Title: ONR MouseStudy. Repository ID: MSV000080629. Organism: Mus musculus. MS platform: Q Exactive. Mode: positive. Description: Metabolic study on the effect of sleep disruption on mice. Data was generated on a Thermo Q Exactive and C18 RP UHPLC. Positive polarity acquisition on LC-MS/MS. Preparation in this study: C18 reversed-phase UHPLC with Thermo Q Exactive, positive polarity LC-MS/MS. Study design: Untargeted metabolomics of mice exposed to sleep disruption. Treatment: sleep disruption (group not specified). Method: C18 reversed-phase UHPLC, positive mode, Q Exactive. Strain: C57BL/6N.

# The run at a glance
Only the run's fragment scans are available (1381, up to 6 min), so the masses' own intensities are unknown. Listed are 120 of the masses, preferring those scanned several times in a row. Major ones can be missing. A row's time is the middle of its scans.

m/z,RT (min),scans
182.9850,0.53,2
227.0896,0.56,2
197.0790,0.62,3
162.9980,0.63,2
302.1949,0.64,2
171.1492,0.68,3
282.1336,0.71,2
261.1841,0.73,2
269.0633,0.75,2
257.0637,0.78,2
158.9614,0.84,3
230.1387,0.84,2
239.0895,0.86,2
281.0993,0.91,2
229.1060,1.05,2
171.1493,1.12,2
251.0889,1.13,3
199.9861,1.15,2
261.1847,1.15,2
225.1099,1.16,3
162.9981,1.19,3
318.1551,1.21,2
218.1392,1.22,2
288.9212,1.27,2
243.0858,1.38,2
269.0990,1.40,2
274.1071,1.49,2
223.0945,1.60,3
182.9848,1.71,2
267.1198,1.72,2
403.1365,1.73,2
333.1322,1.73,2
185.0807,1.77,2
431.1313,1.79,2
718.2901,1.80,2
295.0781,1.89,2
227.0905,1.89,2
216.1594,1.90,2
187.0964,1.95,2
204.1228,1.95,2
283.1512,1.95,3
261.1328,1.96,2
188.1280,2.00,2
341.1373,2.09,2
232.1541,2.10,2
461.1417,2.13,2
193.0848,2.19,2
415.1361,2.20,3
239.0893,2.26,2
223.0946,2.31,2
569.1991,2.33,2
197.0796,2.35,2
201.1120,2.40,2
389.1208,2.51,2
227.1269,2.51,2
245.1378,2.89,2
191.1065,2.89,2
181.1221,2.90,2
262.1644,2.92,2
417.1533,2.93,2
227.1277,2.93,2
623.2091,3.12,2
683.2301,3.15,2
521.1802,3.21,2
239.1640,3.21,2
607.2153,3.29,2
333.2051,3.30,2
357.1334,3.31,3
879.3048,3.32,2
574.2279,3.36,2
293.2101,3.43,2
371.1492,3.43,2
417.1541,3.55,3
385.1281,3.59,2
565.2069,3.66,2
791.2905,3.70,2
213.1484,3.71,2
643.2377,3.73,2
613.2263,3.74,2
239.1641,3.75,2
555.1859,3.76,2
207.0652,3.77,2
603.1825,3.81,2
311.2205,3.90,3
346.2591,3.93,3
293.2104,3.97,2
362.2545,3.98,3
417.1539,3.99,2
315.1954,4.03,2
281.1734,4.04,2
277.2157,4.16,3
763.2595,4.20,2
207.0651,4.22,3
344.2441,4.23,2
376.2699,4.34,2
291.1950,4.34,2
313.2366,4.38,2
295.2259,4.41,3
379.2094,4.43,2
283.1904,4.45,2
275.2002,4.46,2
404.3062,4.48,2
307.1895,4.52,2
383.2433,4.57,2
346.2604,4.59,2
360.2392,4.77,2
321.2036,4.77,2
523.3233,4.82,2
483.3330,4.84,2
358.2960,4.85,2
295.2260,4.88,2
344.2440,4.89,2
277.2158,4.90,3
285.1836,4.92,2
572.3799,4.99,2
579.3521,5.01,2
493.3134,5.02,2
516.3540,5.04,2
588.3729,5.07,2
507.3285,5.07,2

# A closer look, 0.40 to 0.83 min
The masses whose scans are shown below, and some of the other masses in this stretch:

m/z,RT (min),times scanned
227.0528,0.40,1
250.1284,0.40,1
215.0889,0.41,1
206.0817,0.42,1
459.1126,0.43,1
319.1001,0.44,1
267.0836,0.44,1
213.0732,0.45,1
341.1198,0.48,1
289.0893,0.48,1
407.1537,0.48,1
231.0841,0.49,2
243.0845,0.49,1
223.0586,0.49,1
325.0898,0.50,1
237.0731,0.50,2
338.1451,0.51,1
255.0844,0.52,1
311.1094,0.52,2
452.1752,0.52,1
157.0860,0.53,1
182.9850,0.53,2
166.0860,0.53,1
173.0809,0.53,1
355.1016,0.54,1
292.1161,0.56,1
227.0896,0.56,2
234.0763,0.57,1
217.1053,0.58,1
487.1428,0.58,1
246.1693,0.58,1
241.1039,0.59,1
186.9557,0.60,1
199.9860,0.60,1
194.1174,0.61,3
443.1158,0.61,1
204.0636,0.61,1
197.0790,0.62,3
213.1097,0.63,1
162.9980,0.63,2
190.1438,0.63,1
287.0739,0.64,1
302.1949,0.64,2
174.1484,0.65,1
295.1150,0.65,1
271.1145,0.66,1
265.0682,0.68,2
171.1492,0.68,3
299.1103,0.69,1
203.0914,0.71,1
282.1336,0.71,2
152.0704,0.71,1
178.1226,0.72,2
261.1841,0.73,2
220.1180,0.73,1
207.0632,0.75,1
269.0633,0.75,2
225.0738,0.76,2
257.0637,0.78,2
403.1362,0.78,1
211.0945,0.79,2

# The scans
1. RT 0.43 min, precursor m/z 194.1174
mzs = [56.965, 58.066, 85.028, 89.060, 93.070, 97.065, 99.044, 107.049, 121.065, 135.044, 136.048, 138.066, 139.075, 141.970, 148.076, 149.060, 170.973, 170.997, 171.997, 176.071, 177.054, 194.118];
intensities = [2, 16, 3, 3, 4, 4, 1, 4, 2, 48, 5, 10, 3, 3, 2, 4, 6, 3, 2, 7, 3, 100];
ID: Likely formula C11H15NO2 ([M+H]+, ion C11H16NO2+). Confidence 0.86.
Assigned peaks: 58.066 = C3H8N+ | 85.028 = C4H5O2+ | 93.070 = C7H9+ | 97.065 = C6H9O+ loss of C5H7NO | 107.049 = C7H7O+ loss of C4H9NO | 121.065 = C8H9O+ loss of C3H7NO | 135.044 = C8H7O2+ loss of C3H9N | 139.075 = C8H11O2+ loss of C3H5N | 148.076 = C9H10NO+ loss of C2H6O | 149.060 = C9H9O2+ loss of C2H7N | 194.118 = C11H16NO2+ precursor

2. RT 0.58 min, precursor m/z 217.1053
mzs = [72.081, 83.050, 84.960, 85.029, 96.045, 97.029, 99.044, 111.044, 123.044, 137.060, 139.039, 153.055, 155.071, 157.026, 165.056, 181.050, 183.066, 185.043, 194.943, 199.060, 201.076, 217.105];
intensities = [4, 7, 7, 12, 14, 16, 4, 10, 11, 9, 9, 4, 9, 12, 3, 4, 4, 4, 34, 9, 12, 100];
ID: Fragments with one fitting formula: 85.029 C4H5O2+, 72.081 C4H10N+. No formula scored well. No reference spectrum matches.

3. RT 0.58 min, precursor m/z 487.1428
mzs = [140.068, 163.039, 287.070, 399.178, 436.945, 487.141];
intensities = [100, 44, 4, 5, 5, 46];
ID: Tentative composition C19H28NaO13+. This ion alone may not settle the call. Much of the strong signal is not assigned to this ion.

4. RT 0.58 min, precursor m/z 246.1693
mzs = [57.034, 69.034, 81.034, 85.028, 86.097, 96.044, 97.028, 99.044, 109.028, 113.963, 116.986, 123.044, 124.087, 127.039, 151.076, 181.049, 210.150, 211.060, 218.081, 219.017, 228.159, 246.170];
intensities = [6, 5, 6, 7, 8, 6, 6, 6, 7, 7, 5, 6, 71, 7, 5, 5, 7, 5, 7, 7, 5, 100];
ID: Tentative composition C12H24NO4+.

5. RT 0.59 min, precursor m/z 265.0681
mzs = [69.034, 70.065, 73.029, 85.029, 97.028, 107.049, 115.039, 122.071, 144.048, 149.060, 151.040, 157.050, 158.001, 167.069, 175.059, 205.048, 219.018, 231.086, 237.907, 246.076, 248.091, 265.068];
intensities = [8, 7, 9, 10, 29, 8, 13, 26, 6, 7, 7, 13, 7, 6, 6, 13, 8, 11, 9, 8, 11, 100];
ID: Mass differences fit C2H4O2 to 205.048. Fragments with one fitting formula: 115.039 C5H7O3+, 85.029 C4H5O2+, 73.029 C3H5O2+, 70.065 C4H8N+, 69.034 C4H5O+. Commonly read as 70.065 (proline immonium), though other structures fit. No formula scored well. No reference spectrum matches.

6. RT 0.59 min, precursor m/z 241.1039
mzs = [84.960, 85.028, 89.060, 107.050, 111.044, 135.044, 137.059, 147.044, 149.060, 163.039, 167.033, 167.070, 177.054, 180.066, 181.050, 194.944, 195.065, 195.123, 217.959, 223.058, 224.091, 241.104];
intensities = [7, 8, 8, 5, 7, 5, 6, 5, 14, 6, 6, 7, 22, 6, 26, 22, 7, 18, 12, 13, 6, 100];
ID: Fragments with one fitting formula: 89.060 C4H9O2+, 85.028 C4H5O2+. Commonly read as 89.060 (polyethylene glycol unit), though other structures fit. No formula scored well. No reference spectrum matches.

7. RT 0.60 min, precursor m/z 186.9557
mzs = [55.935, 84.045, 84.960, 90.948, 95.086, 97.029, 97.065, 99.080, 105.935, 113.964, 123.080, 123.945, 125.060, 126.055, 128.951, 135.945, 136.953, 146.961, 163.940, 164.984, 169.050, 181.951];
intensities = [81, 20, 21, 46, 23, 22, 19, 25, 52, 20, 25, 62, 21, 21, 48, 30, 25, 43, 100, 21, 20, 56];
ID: Reads as inorganic or metal-containing ion. Confidence 0.80.

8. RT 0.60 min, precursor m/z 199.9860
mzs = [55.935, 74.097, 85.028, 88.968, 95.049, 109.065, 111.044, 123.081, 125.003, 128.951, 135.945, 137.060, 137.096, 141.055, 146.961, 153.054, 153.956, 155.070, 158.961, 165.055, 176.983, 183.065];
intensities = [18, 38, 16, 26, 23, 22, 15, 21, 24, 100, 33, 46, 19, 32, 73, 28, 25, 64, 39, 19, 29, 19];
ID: Reads as inorganic or metal-containing ion. This scan alone may not settle the call. Confidence 0.78.

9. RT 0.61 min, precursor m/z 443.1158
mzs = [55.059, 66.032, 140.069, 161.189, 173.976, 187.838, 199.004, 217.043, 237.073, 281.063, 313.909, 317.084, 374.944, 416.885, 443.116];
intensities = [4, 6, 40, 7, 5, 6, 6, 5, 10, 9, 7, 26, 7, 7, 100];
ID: The ion is C17H24NaO12+. This scan alone may not settle the call.

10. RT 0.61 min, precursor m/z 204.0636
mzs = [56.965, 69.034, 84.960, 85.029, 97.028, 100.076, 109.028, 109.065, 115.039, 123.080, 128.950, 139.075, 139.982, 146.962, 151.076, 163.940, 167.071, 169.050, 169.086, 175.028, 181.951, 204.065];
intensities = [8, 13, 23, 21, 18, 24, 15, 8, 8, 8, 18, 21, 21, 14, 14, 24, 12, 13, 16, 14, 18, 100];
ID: Tentative composition C9H11NNaO3+. This ion alone may not settle the call. Confidence 0.77.
Assigned peaks: 69.034 = C4H5O+ | 85.029 = C4H5O2+ | 97.028 = C5H5O2+ | 100.076 = C5H10NO+ | 109.028 = C6H5O2+ loss of C3H6NNaO | 109.065 = C7H9O+ loss of C2H2NNaO2 | 115.039 = C5H7O3+ loss of C4H4NNa | 123.080 = C8H11O+ loss of CNNaO2 | 139.075 = C8H11O2+ loss of CNNaO | 151.076 = C9H11O2+ loss of NNaO | 167.071 = C9H11O3+ loss of NNa | 204.065 = C9H11NNaO3+ precursor

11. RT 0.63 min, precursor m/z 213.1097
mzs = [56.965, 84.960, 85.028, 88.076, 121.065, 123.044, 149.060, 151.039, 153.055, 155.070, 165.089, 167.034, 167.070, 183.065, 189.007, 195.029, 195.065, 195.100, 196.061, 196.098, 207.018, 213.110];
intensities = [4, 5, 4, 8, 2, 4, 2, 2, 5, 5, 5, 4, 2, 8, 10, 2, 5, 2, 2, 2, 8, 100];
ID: Mass differences fit H2O to 195.100. Fragments with one fitting formula: 88.076 C4H10NO+. No formula scored well. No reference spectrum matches.

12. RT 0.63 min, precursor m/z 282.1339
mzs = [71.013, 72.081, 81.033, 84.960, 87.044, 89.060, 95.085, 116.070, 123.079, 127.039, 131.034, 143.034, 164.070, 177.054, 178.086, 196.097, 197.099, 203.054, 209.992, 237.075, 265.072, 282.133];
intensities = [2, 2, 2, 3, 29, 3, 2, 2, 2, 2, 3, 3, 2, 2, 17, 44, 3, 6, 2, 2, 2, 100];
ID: Likely formula C14H19NO5 ([M+H]+, ion C14H20NO5+). Confidence 0.72.
Structure candidates for C14H19NO5 [M+H]+, most likely first: Sanfetrinem, COC1CCCC2C1=C(C(=O)O)N1C(=O)C(C(C)O)C21: 52% | COC1CCC2C(=C(C(=O)O)N3C(=O)C(C(C)O)C23)C1: 8% | not listed: 40%
Assigned peaks: 71.013 = C3H3O2+ | 72.081 = C4H10N+ | 81.033 = C5H5O+ | 87.044 = C4H7O2+ | 89.060 = C4H9O2+ | 95.085 = C7H11+ | 131.034 = C5H7O4+ | 143.034 = C6H7O4+ | 177.054 = C10H9O3+ | 178.086 = C10H12NO2+ | 196.097 = C10H14NO3+ loss of C4H6O2 | 237.075 = C12H13O5+ loss of C2H7N | 282.133 = C14H20NO5+ precursor

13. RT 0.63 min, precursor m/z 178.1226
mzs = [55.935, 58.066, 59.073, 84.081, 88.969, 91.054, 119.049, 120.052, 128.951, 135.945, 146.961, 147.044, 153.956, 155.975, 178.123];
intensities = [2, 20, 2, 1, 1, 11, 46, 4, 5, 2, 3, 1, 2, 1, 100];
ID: Likely trimethyl(phenacyl)azanium, C[N+](C)(C)CC(=O)c1ccccc1 (C11H16NO, [M]+). Confidence 0.75.
Structure candidates for C11H16NO [M]+, most likely first: trimethyl(phenacyl)azanium, C[N+](C)(C)CC(=O)c1ccccc1: 75% | not listed: 25%
Assigned peaks: 58.066 = C3H8N+ dimethyliminium | 91.054 = C7H7+ loss of C4H9NO | 119.049 = C8H7O+ loss of C3H9N | 178.123 = C11H16NO+ precursor

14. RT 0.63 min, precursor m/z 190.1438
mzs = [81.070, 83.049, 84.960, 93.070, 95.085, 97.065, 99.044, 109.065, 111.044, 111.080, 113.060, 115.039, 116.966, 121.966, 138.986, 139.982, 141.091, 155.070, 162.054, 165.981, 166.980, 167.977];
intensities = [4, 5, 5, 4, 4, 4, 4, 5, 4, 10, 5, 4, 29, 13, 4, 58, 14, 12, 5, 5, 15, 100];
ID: Tentative composition C9H20NO3+. Much of the strong signal is not assigned to this ion.

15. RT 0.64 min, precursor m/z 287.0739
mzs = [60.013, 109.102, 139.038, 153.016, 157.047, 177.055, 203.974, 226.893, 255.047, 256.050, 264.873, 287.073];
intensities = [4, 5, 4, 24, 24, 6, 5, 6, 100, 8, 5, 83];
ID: Tentative composition C10H16NaO8+. Confidence 0.54.
Assigned peaks: 139.038 = C7H7O3+ | 153.016 = C5H6NaO4+ | 157.047 = C5H10NaO4+ | 255.047 = C9H12NaO7+ loss of CH4O | 287.073 = C10H16NaO8+ precursor

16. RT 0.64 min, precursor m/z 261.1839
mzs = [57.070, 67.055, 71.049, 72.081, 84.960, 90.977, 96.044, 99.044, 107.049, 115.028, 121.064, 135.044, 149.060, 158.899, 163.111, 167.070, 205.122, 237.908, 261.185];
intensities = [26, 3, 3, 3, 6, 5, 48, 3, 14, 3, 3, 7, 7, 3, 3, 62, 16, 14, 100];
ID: The ion is C17H25O2+. This scan alone may not settle the call.

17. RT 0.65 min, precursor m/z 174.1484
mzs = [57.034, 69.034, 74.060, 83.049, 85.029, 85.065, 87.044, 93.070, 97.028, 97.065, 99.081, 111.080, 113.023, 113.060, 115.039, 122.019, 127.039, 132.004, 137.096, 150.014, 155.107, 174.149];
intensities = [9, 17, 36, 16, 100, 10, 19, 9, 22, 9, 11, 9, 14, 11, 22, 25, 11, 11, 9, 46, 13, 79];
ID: Likely formula C9H19NO2 ([M+H]+, ion C9H20NO2+). Confidence 0.80.
Assigned peaks: 57.034 = C3H5O+ | 69.034 = C4H5O+ | 74.060 = C3H8NO+ | 83.049 = C5H7O+ | 85.029 = C4H5O2+ | 85.065 = C5H9O+ loss of C4H11NO | 87.044 = C4H7O2+ loss of C5H13N | 93.070 = C7H9+ | 97.065 = C6H9O+ | 99.081 = C6H11O+ loss of C3H9NO | 111.080 = C7H11O+ | 174.149 = C9H20NO2+ precursor

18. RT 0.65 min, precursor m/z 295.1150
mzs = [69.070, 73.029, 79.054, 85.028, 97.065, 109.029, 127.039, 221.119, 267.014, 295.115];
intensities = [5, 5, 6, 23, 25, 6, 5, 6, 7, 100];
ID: Tentative composition C13H20NaO6+. This ion alone may not settle the call. Confidence 0.71.
Assigned peaks: 69.070 = C5H9+ | 73.029 = C3H5O2+ | 79.054 = C6H7+ | 85.028 = C4H5O2+ | 97.065 = C6H9O+ | 109.029 = C6H5O2+ | 127.039 = C6H7O3+ | 295.115 = C13H20NaO6+ precursor

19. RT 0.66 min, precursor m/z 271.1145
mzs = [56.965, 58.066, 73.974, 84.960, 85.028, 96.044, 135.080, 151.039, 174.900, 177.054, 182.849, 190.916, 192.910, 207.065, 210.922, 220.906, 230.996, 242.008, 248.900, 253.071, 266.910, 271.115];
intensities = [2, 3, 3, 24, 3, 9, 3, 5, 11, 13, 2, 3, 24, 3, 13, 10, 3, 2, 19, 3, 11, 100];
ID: Reads as inorganic or metal-containing ion. Confidence 0.80.

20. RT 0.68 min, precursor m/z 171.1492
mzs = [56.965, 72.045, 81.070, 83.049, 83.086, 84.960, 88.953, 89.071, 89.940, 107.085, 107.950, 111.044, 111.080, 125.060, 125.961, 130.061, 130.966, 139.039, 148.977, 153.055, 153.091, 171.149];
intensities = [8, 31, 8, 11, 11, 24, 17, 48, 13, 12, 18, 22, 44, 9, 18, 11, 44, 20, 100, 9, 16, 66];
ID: Tentative composition C9H19N2O+. Much of the strong signal is not assigned to this ion.

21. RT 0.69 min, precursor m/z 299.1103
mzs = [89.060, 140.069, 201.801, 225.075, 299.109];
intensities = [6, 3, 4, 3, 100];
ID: Tentative composition C12H20NaO7+. Confidence 0.54.
Structure candidates for C12H20O7 [M+Na]+, most likely first: Triethyl citrate, CCOC(=O)CC(O)(CC(=O)OCC)C(=O)OCC: 41% | not listed: 59%
Assigned peaks: 89.060 = C4H9O2+ | 299.109 = C12H20NaO7+ precursor

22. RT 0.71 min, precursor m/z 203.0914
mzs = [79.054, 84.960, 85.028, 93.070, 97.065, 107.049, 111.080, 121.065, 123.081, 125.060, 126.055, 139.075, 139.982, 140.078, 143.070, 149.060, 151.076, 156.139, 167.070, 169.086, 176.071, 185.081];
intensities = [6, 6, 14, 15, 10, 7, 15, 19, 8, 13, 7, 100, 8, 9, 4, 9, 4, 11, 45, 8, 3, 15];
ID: Likely formula C9H14O5 ([M+H]+, ion C9H15O5+). Confidence 0.95.
Assigned peaks: 79.054 = C6H7+ | 85.028 = C4H5O2+ | 93.070 = C7H9+ | 97.065 = C6H9O+ | 107.049 = C7H7O+ | 111.080 = C7H11O+ loss of C2H4O4 | 121.065 = C8H9O+ | 123.081 = C8H11O+ loss of CH4O4 | 125.060 = C7H9O2+ loss of C2H6O3 | 139.075 = C8H11O2+ loss of CH2O2 + H2O | 149.060 = C9H9O2+ loss of 3 H2O | 167.070 = C9H11O3+ loss of 2 H2O | 185.081 = C9H13O4+ loss of H2O

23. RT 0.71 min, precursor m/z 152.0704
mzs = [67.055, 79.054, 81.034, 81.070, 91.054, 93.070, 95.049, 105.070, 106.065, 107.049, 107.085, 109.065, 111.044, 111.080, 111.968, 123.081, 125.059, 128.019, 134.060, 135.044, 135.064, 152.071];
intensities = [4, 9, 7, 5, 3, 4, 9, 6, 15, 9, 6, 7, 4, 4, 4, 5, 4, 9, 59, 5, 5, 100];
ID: The ion is C8H10NO2+. Confidence 0.99.
Assigned peaks: 67.055 = C5H7+ loss of C3H3NO2 | 79.054 = C6H7+ loss of C2H3NO2 | 81.034 = C5H5O+ loss of C3H5NO | 81.070 = C6H9+ loss of C2HNO2 | 91.054 = C7H7+ loss of CH3NO2 | 93.070 = C7H9+ loss of CHNO2 | 95.049 = C6H7O+ loss of C2H3NO | 106.065 = C7H8N+ loss of CH2O2 | 107.049 = C7H7O+ loss of CH3NO | 109.065 = C7H9O+ loss of HNCO | 111.044 = C6H7O2+ loss of C2H3N | 125.059 = C7H9O2+ loss of HCN | 134.060 = C8H8NO+ loss of H2O | 135.044 = C8H7O2+ loss of NH3 | 152.071 = C8H10NO2+ precursor

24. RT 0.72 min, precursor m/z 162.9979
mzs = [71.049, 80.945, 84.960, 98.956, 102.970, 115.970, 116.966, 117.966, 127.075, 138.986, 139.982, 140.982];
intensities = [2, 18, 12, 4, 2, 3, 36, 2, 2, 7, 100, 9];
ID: Reads as inorganic or metal-containing ion. Confidence 0.80.

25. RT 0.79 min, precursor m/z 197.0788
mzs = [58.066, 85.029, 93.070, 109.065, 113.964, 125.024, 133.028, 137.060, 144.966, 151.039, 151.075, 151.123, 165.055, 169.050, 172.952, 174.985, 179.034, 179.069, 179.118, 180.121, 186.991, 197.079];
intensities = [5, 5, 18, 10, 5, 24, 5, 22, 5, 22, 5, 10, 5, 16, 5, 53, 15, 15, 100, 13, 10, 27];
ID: Tentative composition C8H14NaO4+. The call may need more than this one scan.

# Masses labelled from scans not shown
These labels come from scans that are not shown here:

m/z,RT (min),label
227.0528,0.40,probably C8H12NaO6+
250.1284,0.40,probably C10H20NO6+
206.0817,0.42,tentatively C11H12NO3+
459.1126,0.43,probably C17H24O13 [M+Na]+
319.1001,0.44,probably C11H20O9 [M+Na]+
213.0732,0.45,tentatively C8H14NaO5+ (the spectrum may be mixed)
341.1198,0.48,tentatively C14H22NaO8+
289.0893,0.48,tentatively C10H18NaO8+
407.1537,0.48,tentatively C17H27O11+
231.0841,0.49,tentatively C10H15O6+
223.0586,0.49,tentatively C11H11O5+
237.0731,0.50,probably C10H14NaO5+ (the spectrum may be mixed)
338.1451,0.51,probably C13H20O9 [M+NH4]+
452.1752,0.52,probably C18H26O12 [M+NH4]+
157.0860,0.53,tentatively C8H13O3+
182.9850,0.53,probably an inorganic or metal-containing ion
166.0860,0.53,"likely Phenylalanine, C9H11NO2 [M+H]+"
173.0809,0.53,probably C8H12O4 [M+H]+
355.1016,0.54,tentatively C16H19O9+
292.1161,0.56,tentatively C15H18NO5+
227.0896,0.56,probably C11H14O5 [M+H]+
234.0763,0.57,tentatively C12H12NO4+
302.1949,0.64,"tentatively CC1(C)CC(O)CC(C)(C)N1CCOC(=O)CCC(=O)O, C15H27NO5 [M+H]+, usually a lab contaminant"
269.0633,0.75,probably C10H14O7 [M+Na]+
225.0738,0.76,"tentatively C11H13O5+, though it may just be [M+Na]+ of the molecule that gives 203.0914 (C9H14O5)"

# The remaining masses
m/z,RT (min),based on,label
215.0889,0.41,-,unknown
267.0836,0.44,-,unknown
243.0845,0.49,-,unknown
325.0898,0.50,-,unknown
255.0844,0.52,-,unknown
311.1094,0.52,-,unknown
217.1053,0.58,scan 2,unknown
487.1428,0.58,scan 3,tentatively C19H28NaO13+ (the spectrum may be mixed)
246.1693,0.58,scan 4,tentatively C12H24NO4+
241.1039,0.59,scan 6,unknown
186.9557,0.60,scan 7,probably an inorganic or metal-containing ion
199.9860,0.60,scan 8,probably an inorganic or metal-containing ion
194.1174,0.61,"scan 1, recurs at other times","probably C11H15NO2 [M+H]+ (perhaps background, or a peak's tail)"
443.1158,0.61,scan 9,probably C17H24NaO12+
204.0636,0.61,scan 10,tentatively C9H11NNaO3+
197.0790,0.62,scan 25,tentatively C8H14NaO4+
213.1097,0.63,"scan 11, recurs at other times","unknown (perhaps background, or a peak's tail)"
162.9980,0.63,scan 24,probably an inorganic or metal-containing ion
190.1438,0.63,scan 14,tentatively C9H20NO3+ (the spectrum may be mixed)
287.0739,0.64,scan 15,tentatively C10H16NaO8+
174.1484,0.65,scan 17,probably C9H19NO2 [M+H]+
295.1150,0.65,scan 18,tentatively C13H20NaO6+
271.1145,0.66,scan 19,probably an inorganic or metal-containing ion
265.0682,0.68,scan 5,unknown
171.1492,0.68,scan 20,tentatively C9H19N2O+ (the spectrum may be mixed)
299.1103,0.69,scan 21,tentatively C12H20NaO7+
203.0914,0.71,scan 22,probably C9H14O5 [M+H]+
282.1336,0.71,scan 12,probably C14H19NO5 [M+H]+
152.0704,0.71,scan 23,C8H10NO2+
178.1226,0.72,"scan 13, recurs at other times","likely trimethyl(phenacyl)azanium, C11H16NO [M]+ (perhaps background, or a peak's tail)"
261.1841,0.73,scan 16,probably C17H25O2+
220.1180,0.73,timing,probably [M+NH4]+ of the molecule that gives 203.0914 (C9H14O5)
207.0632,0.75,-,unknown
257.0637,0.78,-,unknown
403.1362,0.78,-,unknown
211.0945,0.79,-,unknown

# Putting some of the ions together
- At 0.71 min, 2 masses probably come from one molecule, C9H14O5: 203.0914 [M+H]+ and 220.1180 [M+NH4]+.